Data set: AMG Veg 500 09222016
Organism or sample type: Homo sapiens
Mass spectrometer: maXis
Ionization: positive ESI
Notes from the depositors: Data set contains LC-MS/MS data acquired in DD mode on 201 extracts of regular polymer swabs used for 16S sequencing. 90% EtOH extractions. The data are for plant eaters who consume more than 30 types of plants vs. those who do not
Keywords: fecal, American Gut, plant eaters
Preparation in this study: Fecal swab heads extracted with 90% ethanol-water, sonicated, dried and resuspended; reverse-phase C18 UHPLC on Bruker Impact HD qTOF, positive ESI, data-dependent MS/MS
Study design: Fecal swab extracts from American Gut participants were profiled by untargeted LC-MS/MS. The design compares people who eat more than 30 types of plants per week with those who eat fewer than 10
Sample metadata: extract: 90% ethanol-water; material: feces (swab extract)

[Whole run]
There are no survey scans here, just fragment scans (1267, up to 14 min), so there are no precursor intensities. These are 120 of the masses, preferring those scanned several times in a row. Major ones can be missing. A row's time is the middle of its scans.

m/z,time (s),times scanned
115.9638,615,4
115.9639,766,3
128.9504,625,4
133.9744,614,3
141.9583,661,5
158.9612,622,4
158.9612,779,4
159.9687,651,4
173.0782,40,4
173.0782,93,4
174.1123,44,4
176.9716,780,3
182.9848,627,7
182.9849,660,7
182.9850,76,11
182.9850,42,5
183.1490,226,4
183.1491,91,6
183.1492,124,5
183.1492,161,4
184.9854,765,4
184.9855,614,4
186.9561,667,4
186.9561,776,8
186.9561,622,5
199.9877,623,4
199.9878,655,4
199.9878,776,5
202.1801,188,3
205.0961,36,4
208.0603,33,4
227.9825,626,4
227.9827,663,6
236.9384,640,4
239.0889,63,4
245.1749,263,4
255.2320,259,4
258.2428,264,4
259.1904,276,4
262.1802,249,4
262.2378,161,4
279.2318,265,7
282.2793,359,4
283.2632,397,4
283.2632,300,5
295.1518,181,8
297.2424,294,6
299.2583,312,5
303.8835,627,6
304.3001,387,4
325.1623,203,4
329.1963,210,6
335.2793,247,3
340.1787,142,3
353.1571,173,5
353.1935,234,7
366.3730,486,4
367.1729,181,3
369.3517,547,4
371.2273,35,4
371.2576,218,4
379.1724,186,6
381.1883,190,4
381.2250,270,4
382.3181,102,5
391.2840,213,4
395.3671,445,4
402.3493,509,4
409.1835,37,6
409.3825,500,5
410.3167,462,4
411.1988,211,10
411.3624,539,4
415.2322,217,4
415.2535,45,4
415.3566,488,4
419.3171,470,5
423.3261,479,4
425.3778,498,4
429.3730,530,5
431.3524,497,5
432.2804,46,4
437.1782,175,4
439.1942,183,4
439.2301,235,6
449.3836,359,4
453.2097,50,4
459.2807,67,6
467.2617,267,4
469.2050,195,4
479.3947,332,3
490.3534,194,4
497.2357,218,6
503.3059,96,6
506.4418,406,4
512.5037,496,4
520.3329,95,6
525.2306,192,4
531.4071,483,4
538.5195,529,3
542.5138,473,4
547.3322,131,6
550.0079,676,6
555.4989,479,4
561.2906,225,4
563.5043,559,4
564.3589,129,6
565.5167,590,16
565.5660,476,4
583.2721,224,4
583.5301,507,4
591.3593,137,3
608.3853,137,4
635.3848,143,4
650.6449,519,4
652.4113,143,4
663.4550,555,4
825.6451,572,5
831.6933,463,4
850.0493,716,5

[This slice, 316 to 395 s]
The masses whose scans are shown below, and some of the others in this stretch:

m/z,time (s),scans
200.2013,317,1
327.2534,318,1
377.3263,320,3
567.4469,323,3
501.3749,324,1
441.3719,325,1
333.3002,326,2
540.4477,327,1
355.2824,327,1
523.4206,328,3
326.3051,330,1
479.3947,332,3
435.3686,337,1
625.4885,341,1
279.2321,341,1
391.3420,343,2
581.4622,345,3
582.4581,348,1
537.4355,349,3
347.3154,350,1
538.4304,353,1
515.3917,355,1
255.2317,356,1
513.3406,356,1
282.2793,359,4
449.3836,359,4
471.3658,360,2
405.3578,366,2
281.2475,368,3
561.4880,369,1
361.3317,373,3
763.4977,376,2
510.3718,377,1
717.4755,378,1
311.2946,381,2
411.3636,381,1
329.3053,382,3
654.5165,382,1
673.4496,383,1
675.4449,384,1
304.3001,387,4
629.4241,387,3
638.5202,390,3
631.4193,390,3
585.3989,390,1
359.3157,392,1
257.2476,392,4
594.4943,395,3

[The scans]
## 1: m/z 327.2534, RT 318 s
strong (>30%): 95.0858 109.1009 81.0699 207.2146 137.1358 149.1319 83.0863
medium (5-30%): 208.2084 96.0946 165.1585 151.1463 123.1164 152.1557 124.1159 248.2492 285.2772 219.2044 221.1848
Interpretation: Assigned ions: 149.1319 C11H17+, 109.1009 C8H13+, 95.0858 C7H11+, 81.0699 C6H9+. Composition C19H35O4+; not identified further.

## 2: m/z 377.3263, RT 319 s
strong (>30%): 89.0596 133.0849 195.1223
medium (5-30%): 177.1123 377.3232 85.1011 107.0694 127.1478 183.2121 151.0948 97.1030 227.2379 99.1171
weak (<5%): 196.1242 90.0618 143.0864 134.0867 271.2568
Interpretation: Fragment formulas: 195.1223 C8H19O5+, 127.1478 C9H19+, 107.0694 C4H11O3+, 85.1011 C6H13+. Likely formula C21H44O5 ([M+H]+, ion C21H45O5+).
Chance of each structure for C21H44O5 [M+H]+:
  2-[2-[2-(2-tridecoxyethoxy)ethoxy]ethoxy]ethanol, CCCCCCCCCCCCCOCCOCCOCCOCCO 0.43
  2-[2-[2-[2-(11-methyldodecoxy)ethoxy]ethoxy]ethoxy]ethanol, CC(C)CCCCCCCCCCOCCOCCOCCOCCO 0.05
  none of these 0.52

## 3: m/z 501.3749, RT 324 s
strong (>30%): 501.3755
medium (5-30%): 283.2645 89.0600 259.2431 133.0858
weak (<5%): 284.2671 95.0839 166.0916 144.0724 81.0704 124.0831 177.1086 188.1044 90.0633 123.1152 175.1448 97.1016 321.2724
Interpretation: Fragments with one fitting formula: 133.0858 C6H13O3+, 97.1016 C7H13+, 89.0600 C4H9O2+, 81.0704 C6H9+. Often a marker: 133.0858 (polyethylene glycol unit), 89.0600 (polyethylene glycol unit); isomers are possible. Formula: undetermined. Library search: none.

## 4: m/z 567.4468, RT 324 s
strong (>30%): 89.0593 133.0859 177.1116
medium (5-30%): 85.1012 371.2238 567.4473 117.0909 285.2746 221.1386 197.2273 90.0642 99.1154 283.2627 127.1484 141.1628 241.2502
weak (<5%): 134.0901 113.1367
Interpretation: Assigned ions: 177.1116 C8H17O4+, 133.0859 C6H13O3+, 89.0593 C4H9O2+, 85.1012 C6H13+. Likely formula C30H62O9 ([M+H]+, ion C30H63O9+). Class: Organooxygen compounds.
Chance of each structure for C30H62O9 [M+H]+:
  CCCCCCCCCCCCCCOCCOCCOCCOCCOCCOCCOCCOCCO 0.49
  none of these 0.51

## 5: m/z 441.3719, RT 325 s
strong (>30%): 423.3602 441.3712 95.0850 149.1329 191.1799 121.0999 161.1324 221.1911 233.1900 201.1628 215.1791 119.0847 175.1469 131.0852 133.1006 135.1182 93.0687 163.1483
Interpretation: Peaks explained: 423.3602 C30H47O+, 233.1900 C16H25O+, 191.1799 C14H23+, 161.1324 C12H17+, 149.1329 C11H17+, 95.0850 C7H11+. Composition C30H49O2+; not identified further. Class: Prenol lipids.

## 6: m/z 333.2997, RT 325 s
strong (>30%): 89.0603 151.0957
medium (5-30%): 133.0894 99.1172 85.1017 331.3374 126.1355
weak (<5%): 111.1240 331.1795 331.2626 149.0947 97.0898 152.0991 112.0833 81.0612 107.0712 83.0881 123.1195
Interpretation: Likely formula C19H40O4 ([M+H]+, ion C19H41O4+). A better scan would help confirm this.
Chance of each structure for C19H40O4 [M+H]+:
  2-[2-(2-tridecoxyethoxy)ethoxy]ethanol, CCCCCCCCCCCCCOCCOCCOCCO 0.35
  2-[2-(2-tridecan-6-yloxyethoxy)ethoxy]ethanol, CCCCCCCC(CCCCC)OCCOCCOCCO 0.03
  none of these 0.62

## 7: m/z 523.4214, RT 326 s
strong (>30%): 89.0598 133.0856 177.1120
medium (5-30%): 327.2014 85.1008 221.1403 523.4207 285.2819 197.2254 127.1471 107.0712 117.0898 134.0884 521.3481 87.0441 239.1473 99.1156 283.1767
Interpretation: Fragment formulas: 327.2014 C14H31O8+, 197.2254 C14H29+, 127.1471 C9H19+, 87.0441 C4H7O2+, 85.1008 C6H13+. [M+H]+ of C28H58O8; a weak lead is CCCCCCCCCCCCCCOCCOCCOCCOCCOCCOCCOCCO or something close to it. Class: Organooxygen compounds.
Chance of each structure for C28H58O8 [M+H]+:
  CCCCCCCCCCCCCCOCCOCCOCCOCCOCCOCCOCCO 0.40
  none of these 0.60

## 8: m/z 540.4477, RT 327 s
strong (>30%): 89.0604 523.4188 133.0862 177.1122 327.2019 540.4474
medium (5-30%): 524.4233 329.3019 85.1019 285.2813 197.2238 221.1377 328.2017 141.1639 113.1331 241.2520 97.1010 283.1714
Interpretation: Elutes with scan 7, and together they fit one molecule, C28H58O8, as [M+H]+ there and [M+NH4]+ here. So this ion is probably C28H62NO8+.
Chance of each structure for C28H58O8 [M+NH4]+:
  CCCCCCCCCCCCCCOCCOCCOCCOCCOCCOCCOCCO 0.51
  none of these 0.49

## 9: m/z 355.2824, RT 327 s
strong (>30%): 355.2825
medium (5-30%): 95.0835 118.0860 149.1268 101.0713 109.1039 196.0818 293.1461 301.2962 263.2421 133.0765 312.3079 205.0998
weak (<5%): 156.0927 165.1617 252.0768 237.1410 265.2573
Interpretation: Elutes with scan 6, and the two masses fit one molecule, C19H40O4, as [M+H]+ there and [M+Na]+ here. Going by this scan only: Best ion formula, uncertain: C21H39O4+. A better scan would help confirm this.

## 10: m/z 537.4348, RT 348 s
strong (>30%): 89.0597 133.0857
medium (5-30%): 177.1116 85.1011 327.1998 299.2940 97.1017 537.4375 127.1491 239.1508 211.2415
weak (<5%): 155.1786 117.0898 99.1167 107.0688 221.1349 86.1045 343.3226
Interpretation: Assigned product ions: 327.1998 C14H31O8+, 299.2940 C19H39O2+, 211.2415 C15H31+, 155.1786 C11H23+, 97.1017 C7H13+, 85.1011 C6H13+. Likely formula C29H60O8 ([M+H]+, ion C29H61O8+). Class: Organooxygen compounds.
Chance of each structure for C29H60O8 [M+H]+:
  CCCCCCCCCCCCCCCOCCOCCOCCOCCOCCOCCOCCO 0.37
  CC(C)CCCC(C)CCCC(C)CCOCCOCCOCCOCCOCCOCCOCCO 0.03
  none of these 0.60

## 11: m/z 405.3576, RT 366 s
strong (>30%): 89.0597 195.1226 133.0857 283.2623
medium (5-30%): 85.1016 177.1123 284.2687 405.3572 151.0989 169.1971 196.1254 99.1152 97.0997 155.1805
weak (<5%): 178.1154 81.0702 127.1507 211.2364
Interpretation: Fragments: 195.1226 C8H19O5+, 85.1016 C6H13+. [M+H]+ of C23H48O5; a weak lead is 2-[2-[2-(2-pentadecoxyethoxy)ethoxy]ethoxy]ethanol, CCCCCCCCCCCCCCCOCCOCCOCCOCCO or something close to it. Class: Organooxygen compounds.
Chance of each structure for C23H48O5 [M+H]+:
  2-[2-[2-(2-pentadecoxyethoxy)ethoxy]ethoxy]ethanol, CCCCCCCCCCCCCCCOCCOCCOCCOCCO 0.44
  none of these 0.56

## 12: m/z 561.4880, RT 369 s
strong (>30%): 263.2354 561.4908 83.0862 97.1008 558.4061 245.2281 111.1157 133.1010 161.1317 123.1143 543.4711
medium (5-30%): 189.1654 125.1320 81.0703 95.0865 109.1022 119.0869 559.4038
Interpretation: Fragments with one fitting formula: 161.1317 C12H17+, 133.1010 C10H13+, 125.1320 C9H17+, 97.1008 C7H13+, 81.0703 C6H9+. Tentative formulas, best first: C36H65O4+ 0.31. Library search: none.

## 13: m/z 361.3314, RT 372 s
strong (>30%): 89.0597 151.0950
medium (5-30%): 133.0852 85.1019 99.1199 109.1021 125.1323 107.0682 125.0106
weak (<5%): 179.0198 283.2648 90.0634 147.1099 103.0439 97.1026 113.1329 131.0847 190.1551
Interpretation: Likely formula C21H44O4 ([M+H]+, ion C21H45O4+). A better scan would help confirm this.
Chance of each structure for C21H44O4 [M+H]+:
  2-[2-(2-pentadecoxyethoxy)ethoxy]ethanol, CCCCCCCCCCCCCCCOCCOCCOCCO 0.41
  2-[2-[2-(3,7,11-trimethyldodecoxy)ethoxy]ethoxy]ethanol, CC(C)CCCC(C)CCCC(C)CCOCCOCCOCCO 0.04
  none of these 0.55

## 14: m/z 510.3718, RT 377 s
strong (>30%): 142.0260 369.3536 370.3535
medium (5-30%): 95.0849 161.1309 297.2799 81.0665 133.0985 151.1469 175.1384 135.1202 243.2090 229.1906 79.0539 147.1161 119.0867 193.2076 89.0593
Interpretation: Precursor loses C2H8NO4P to 369.3536. Fragments: 147.1161 C11H15+, 142.0260 C2H9NO4P+, 95.0849 C7H11+, 79.0539 C6H7+. Likely CC(C)CCCC(C)C1CCC2C3CC=C4CC(OP(=O)(O)OCCN)CCC4(C)C3CCC12C or a close isomer (C29H52NO4P, [M+H]+).

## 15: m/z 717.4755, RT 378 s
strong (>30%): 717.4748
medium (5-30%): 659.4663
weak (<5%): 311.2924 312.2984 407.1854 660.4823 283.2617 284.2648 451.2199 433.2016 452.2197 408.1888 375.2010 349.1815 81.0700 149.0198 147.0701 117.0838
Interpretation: Composition C36H70NaO12+; not identified further. A better scan would help confirm this.

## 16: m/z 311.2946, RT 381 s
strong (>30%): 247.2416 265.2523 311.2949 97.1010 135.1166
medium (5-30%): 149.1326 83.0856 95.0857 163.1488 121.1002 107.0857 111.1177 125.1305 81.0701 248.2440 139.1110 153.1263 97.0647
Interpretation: Fragments: 265.2523 C18H33O+, 247.2416 C18H31+, 97.1010 C7H13+. Composition C20H39O2+; not identified further. Class: Fatty Acyls.

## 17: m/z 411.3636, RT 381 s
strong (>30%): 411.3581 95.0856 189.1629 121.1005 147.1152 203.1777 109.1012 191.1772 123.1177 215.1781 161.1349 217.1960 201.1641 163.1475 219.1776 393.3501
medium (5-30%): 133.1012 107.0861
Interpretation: Fragments with one fitting formula: 163.1475 C12H19+, 133.1012 C10H13+, 121.1005 C9H13+, 109.1012 C8H13+, 95.0856 C7H11+. Tentative formulas, best first: C29H47O+ 0.71. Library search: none.

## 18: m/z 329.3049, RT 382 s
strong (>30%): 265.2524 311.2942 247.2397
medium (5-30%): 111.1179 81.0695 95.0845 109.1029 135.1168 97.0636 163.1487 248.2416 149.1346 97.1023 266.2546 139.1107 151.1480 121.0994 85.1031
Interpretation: Composition C20H41O3+; not identified further. This ion alone may not settle the call.

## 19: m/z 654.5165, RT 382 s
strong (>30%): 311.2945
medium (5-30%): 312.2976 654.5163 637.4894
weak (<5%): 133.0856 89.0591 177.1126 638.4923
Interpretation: Fragments: 637.4894 C34H69O10+, 311.2945 C20H39O2+. Likely CCCCCCCCCCCCCCCCCC(=O)OCCOCCOCCOCCOCCOCCOCCOCCO or a close isomer (C34H68O10, [M+NH4]+).

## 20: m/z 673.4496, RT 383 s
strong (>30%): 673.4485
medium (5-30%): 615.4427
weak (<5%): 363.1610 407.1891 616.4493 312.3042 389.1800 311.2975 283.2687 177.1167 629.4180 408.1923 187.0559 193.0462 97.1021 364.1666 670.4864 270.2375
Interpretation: [M+Na]+ of C34H66O11; a weak lead is CCCCCCCCCCCCCCCCCC(=O)OCCOCCOCCOCCOCCOCCOCCOCC(=O)O or something close to it. A better scan would help confirm this.

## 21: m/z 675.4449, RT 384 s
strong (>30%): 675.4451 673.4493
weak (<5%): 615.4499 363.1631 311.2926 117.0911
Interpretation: Comes out with scan 19, and the two masses fit one molecule, C34H68O10, as [M+NH4]+ there and [M+K]+ here. That would make the ion C34H68KO10+.

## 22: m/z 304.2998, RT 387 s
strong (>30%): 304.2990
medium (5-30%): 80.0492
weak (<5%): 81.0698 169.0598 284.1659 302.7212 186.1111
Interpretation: Assigned product ions: 81.0698 C6H9+, 80.0492 C5H6N+. Composition C21H38N+; not identified further. Class: Pyridines and derivatives.

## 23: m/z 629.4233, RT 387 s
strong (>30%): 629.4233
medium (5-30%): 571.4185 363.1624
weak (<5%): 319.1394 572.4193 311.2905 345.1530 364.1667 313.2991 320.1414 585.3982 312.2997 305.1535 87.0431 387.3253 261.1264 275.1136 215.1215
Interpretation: Peaks explained: 363.1624 C14H28NaO9+, 319.1394 C14H23O8+, 261.1264 C19H17O+, 87.0431 C4H7O2+. [M+Na]+ of C32H62O10; a weak lead is CCCCCCCCCCCCCCCCCC(=O)OCCOCCOCCOCCOCCOCCOCC(=O)O or something close to it.

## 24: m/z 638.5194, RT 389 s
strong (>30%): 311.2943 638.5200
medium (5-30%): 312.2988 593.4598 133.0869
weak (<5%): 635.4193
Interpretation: Precursor loses C2H7N to 593.4598. Peaks explained: 593.4598 C32H65O9+, 311.2943 C20H39O2+. Likely CCCCCCCCCCCCCCCCCC(=O)OCCOCCOCCOCCOCCOCCOCCOCC or a close isomer (C34H68O9, [M+NH4]+). Class: Fatty Acyls.

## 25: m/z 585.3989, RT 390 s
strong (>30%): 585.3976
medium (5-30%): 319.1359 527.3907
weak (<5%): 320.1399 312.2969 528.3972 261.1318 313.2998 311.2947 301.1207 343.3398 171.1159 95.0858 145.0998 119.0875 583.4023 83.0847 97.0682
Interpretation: Fragments: 527.3907 C28H56NaO7+, 319.1359 C12H24NaO8+. [M+Na]+ of C30H58O9; a weak lead is CCCCCCCCCCCCCCCCCC(=O)OCCOCCOCCOCCOCCOCC(=O)O or something close to it. Class: Carboxylic acids and derivatives.

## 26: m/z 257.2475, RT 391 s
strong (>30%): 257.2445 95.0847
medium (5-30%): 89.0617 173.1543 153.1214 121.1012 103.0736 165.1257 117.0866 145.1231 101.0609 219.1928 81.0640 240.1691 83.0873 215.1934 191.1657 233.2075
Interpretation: Formula: undetermined. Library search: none.

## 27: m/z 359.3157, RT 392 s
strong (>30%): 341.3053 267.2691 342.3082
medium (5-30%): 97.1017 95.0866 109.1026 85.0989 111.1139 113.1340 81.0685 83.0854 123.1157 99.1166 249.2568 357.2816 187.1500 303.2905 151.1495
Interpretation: Precursor loses H2O to 341.3053. Fragment formulas: 341.3053 C21H41O3+, 267.2691 C18H35O+, 123.1157 C9H15+, 99.1166 C7H15+, 97.1017 C7H13+, 83.0854 C6H11+. A weak lead: MG 18:0, C21H42O4, [M+H]+.

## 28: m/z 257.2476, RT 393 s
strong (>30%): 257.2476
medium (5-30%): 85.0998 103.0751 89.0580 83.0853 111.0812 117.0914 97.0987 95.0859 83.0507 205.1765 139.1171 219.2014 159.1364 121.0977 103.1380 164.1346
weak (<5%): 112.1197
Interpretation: Peaks explained: 117.0914 C6H13O2+, 111.0812 C7H11O+, 103.0751 C5H11O2+, 95.0859 C7H11+, 83.0853 C6H11+. Composition C16H33O2+; not identified further.

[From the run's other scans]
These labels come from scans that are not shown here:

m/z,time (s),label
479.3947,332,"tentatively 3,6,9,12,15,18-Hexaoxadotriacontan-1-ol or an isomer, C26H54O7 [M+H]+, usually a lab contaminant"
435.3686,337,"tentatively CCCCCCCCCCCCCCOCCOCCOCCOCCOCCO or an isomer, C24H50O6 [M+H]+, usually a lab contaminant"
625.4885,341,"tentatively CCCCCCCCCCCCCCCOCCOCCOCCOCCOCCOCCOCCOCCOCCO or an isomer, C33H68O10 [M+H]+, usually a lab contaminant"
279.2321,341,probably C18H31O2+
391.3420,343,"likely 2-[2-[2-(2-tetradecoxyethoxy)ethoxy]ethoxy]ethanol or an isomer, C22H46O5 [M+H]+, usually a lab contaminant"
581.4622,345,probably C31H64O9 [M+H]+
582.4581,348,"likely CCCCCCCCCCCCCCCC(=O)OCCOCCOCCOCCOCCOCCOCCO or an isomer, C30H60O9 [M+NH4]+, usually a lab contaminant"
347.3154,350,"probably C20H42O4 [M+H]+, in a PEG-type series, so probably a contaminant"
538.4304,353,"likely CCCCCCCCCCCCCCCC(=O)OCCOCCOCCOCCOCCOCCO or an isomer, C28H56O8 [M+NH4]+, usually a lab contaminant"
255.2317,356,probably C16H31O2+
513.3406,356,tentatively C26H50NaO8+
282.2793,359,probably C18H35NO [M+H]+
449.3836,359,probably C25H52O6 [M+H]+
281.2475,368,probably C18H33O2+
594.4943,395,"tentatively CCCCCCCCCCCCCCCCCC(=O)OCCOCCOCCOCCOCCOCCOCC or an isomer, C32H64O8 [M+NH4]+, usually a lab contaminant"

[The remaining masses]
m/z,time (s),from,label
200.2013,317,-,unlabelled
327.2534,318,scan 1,probably C19H35O4+
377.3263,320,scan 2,"probably C21H44O5 [M+H]+, in a PEG-type series, so probably a contaminant"
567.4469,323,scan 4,"probably C30H62O9 [M+H]+, in a PEG-type series, so probably a contaminant"
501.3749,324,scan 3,unlabelled
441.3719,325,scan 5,C30H49O2+
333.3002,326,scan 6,"probably C19H40O4 [M+H]+, in a PEG-type series, so probably a contaminant"
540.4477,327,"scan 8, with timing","probably [M+NH4]+ of the molecule that gives 523.4206 (tentatively CCCCCCCCCCCCCCOCCOCCOCCOCCOCCOCCOCCO or an isomer), usually a lab contaminant"
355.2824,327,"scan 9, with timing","tentatively C21H39O4+, though it may just be [M+Na]+ of the molecule that gives 333.3002 (C19H40O4)"
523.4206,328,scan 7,"tentatively CCCCCCCCCCCCCCOCCOCCOCCOCCOCCOCCOCCO or an isomer, C28H58O8 [M+H]+, usually a lab contaminant"
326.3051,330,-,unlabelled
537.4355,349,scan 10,probably C29H60O8 [M+H]+
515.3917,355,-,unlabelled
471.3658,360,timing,probably [M+Na]+ of the molecule that gives 449.3836 (C25H52O6)
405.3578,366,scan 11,"tentatively 2-[2-[2-(2-pentadecoxyethoxy)ethoxy]ethoxy]ethanol or an isomer, C23H48O5 [M+H]+, usually a lab contaminant"
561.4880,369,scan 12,unlabelled
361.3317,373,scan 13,probably C21H44O4 [M+H]+
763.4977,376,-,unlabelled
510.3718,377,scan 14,"likely CC(C)CCCC(C)C1CCC2C3CC=C4CC(OP(=O)(O)OCCN)CCC4(C)C3CCC12C or an isomer, C29H52NO4P [M+H]+"
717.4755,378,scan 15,"probably C36H70NaO12+, in a PEG-type series, so probably a contaminant"
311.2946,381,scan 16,C20H39O2+
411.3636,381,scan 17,unlabelled
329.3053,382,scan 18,probably C20H41O3+
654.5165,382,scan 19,"likely CCCCCCCCCCCCCCCCCC(=O)OCCOCCOCCOCCOCCOCCOCCOCCO or an isomer, C34H68O10 [M+NH4]+, usually a lab contaminant"
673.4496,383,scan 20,"tentatively CCCCCCCCCCCCCCCCCC(=O)OCCOCCOCCOCCOCCOCCOCCOCC(=O)O or an isomer, C34H66O11 [M+Na]+, usually a lab contaminant"
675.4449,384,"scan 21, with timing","probably [M+K]+ of the molecule that gives 654.5165 (C34H68O10), usually a lab contaminant"
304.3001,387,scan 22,C21H38N+
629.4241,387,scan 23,"tentatively CCCCCCCCCCCCCCCCCC(=O)OCCOCCOCCOCCOCCOCCOCC(=O)O or an isomer, C32H62O10 [M+Na]+, usually a lab contaminant"
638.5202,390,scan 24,"likely CCCCCCCCCCCCCCCCCC(=O)OCCOCCOCCOCCOCCOCCOCCOCC or an isomer, C34H68O9 [M+NH4]+, usually a lab contaminant"
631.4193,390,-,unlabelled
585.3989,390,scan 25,"tentatively CCCCCCCCCCCCCCCCCC(=O)OCCOCCOCCOCCOCCOCC(=O)O or an isomer, C30H58O9 [M+Na]+, usually a lab contaminant"
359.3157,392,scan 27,"tentatively MG 18:0, C21H42O4 [M+H]+"
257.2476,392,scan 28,probably C16H33O2+

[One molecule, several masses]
- At 328 s, 2 masses probably come from one molecule, tentatively CCCCCCCCCCCCCCOCCOCCOCCOCCOCCOCCOCCO or an isomer (C28H58O8), usually a lab contaminant: 523.4206 [M+H]+ and 540.4477 [M+NH4]+.
- At 359 s, 2 masses probably come from one molecule, C25H52O6: 449.3836 [M+H]+ and 471.3658 [M+Na]+.
- At 382 s, 2 masses probably come from one molecule, likely CCCCCCCCCCCCCCCCCC(=O)OCCOCCOCCOCCOCCOCCOCCOCCO or an isomer (C34H68O10), usually a lab contaminant: 654.5165 [M+NH4]+ and 675.4449 [M+K]+.